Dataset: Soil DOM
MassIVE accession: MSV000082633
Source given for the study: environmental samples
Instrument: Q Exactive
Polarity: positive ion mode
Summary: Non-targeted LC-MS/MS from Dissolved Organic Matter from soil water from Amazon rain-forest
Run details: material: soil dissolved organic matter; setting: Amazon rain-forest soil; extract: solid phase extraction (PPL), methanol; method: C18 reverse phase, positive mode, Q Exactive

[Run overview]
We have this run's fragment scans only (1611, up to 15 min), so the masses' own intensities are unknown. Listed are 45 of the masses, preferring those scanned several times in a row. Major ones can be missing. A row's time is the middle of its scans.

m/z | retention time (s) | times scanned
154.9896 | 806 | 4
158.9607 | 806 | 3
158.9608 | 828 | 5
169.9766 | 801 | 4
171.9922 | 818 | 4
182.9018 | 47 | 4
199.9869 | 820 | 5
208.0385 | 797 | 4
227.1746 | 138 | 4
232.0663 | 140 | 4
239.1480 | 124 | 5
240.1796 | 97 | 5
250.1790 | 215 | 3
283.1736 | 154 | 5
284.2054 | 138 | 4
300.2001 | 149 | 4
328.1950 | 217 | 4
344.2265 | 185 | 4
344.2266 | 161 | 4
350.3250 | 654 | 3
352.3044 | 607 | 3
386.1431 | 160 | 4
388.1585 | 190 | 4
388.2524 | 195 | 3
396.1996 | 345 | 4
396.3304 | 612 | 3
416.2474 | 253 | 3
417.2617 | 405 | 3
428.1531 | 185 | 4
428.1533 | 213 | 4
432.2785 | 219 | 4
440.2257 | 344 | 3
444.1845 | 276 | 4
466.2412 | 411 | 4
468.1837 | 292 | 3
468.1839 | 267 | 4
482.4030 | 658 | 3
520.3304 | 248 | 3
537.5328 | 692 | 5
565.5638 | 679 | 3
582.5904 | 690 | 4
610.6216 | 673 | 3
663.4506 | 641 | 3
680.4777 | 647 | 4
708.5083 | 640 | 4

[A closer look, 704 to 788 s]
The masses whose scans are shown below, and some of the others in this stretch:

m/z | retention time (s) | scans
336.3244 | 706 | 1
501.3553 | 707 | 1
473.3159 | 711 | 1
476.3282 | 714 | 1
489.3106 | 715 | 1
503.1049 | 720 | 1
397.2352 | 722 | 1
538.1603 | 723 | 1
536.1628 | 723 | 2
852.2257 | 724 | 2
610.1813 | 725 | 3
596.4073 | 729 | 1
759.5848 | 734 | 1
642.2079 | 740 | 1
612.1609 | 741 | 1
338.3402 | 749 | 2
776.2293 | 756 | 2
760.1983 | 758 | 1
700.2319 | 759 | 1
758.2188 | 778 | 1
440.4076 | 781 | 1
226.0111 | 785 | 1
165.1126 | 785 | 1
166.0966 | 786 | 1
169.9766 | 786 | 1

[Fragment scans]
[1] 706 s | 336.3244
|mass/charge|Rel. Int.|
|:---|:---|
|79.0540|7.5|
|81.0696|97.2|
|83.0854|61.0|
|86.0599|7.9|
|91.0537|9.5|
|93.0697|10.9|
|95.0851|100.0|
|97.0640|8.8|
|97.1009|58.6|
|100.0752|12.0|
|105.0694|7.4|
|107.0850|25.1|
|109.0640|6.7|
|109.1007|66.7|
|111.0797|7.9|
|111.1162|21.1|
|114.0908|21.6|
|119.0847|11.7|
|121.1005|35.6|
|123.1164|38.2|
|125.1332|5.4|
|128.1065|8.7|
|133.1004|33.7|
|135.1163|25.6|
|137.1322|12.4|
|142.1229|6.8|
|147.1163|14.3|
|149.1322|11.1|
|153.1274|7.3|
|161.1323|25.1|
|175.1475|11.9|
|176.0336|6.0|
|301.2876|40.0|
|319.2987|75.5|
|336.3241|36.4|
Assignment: Ion C22H42NO+, likely [M+H]+ of C22H41NO; structure open.
Peak assignments:
336.3241 precursor
319.2987 C22H39O+
301.2876 C22H37+
175.1475 C13H19+
161.1323 C12H17+
153.1274 C10H17O+
149.1322 C11H17+
147.1163 C11H15+
142.1229 C8H16NO+
137.1322 C10H17+
135.1163 C10H15+
133.1004 C10H13+
128.1065 C7H14NO+
123.1164 C9H15+
121.1005 C9H13+
119.0847 C9H11+
114.0908 C6H12NO+
111.1162 C8H15+
111.0797 C7H11O+
109.1007 C8H13+
109.0640 C7H9O+
107.0850 C8H11+
105.0694 C8H9+
100.0752 C5H10NO+
97.1009 C7H13+
97.0640 C6H9O+
95.0851 C7H11+
93.0697 C7H9+
91.0537 C7H7+
86.0599 C4H8NO+
83.0854 C6H11+
81.0696 C6H9+
79.0540 C6H7+

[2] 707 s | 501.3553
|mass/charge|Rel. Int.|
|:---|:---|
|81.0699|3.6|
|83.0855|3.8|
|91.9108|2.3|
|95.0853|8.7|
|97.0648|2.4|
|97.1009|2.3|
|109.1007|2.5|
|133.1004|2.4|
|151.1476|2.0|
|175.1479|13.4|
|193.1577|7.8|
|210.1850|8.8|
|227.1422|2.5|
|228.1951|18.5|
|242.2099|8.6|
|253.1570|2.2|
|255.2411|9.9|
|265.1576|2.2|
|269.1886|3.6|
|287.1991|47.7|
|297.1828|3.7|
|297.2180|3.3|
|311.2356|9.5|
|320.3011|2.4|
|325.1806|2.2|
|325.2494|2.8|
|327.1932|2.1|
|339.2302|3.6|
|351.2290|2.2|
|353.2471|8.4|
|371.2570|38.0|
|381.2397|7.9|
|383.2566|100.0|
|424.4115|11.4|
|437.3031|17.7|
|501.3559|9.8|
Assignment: Tentative composition C31H49O5+.
Peak assignments:
501.3559 precursor
437.3031 C29H41O3+
383.2566 C25H35O3+
371.2570 C24H35O3+
353.2471 C24H33O2+
311.2356 C22H31O+
287.1991 C19H27O2+
193.1577 C13H21O+
175.1479 C13H19+
95.0853 C7H11+

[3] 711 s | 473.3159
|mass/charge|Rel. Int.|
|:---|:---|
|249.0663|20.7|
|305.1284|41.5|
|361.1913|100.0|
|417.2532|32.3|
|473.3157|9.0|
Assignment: Ion C29H46O3P+, likely [M+H]+ of C29H45O3P; structure open. Likely class: Benzene and substituted derivatives.
Chance of each structure for C29H45O3P [M+H]+:
CC(C)(C)c1ccc(OP(C)(=O)Oc2ccc(C(C)(C)C)cc2C(C)(C)C)c(C(C)(C)C)c1, p=0.25
bis(2,4-ditert-butylphenyl) methyl phosphite, COP(Oc1ccc(C(C)(C)C)cc1C(C)(C)C)Oc1ccc(C(C)(C)C)cc1C(C)(C)C, p=0.14
Cc1cc(C(C)(C)C)c(OP(O)Oc2ccc(C(C)(C)C)cc2C(C)(C)C)c(C(C)(C)C)c1, p=0.11
none of these, p=0.50
Peak assignments:
473.3157 precursor
417.2532 C25H38O3P+
361.1913 C21H30O3P+
305.1284 C17H22O3P+
249.0663 C13H14O3P+

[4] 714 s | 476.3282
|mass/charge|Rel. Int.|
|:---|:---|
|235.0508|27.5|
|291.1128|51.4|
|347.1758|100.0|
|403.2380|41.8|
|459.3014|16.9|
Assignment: Tentatively bis(2,4-ditert-butylphenyl) hydrogen phosphite, CC(C)(C)c1ccc(OP(O)Oc2ccc(C(C)(C)C)cc2C(C)(C)C)c(C(C)(C)C)c1 (C28H43O3P, [M+NH4]+). Likely class: Benzene and substituted derivatives.
Chance of each structure for C28H43O3P [M+NH4]+:
bis(2,4-ditert-butylphenyl) hydrogen phosphite, CC(C)(C)c1ccc(OP(O)Oc2ccc(C(C)(C)C)cc2C(C)(C)C)c(C(C)(C)C)c1, p=0.57
none of these, p=0.43
Peak assignments:
459.3014 C28H44O3P+
403.2380 C24H36O3P+
347.1758 C20H28O3P+
291.1128 C16H20O3P+
235.0508 C12H12O3P+

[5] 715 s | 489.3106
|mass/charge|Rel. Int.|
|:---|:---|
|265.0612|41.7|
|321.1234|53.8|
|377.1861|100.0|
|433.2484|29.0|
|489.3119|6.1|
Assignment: Ion C29H46O4P+, likely [M+H]+ of C29H45O4P; structure open. Likely class: Organic phosphoric acids and derivatives.
Peak assignments:
489.3119 precursor
433.2484 C25H38O4P+
377.1861 C21H30O4P+
321.1234 C17H22O4P+
265.0612 C13H14O4P+

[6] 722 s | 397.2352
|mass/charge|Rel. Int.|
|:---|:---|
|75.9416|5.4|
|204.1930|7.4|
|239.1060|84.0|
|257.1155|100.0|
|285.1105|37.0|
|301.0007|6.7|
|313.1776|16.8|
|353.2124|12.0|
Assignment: Tentative composition C25H33O4+.
Peak assignments:
313.1776 C20H25O3+
285.1105 C17H17O4+
257.1155 C16H17O3+
239.1060 C16H15O2+

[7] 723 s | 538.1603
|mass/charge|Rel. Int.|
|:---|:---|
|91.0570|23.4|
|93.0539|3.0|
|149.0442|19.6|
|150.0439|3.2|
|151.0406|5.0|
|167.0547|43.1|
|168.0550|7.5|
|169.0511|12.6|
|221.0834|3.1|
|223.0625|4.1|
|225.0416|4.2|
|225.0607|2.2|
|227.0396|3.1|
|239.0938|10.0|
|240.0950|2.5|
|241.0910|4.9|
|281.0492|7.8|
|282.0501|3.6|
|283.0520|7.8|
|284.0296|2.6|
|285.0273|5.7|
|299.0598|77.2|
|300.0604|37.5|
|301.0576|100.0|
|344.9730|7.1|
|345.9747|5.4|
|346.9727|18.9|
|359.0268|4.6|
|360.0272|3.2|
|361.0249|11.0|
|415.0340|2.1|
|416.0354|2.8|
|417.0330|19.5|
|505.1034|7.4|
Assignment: Fragments with one fitting formula: 168.0550 C10H6N3+, 149.0442 C5H9O5+. No confident formula. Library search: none.

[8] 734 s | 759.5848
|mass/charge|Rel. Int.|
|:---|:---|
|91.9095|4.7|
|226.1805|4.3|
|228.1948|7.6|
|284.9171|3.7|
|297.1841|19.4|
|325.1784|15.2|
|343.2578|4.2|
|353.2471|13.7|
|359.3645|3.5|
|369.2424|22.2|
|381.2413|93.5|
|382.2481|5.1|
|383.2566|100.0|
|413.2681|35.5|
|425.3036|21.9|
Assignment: Formula candidates: C45H79N2O7+, score 0.34. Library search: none.

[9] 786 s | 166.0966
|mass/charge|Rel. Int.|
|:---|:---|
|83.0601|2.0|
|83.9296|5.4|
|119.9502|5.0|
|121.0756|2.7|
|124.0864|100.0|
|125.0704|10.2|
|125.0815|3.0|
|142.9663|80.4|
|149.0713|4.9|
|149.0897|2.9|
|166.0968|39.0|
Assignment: Tentative composition C8H12N3O+.
Peak assignments:
166.0968 precursor
125.0704 C6H9N2O+
124.0864 C6H10N3+

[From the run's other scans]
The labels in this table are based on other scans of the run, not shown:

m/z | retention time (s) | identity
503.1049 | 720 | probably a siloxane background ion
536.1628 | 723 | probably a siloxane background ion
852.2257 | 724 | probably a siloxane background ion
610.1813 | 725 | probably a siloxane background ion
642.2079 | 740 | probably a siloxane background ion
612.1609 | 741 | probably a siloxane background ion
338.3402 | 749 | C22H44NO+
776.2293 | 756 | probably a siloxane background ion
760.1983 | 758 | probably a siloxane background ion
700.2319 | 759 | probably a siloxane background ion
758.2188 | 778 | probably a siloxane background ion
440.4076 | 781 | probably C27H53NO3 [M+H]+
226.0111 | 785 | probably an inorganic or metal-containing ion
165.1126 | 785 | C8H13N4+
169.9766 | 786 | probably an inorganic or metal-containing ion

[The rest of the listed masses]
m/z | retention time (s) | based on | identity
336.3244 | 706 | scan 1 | probably C22H41NO [M+H]+
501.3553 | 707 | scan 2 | tentatively C31H49O5+
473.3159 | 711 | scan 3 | probably C29H45O3P [M+H]+
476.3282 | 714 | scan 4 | tentatively bis(2,4-ditert-butylphenyl) hydrogen phosphite, C28H43O3P [M+NH4]+, usually a lab contaminant
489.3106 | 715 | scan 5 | probably C29H45O4P [M+H]+
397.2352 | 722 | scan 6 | tentatively C25H33O4+
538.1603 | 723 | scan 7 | no label
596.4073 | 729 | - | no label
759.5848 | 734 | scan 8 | no label
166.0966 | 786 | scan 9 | tentatively C8H12N3O+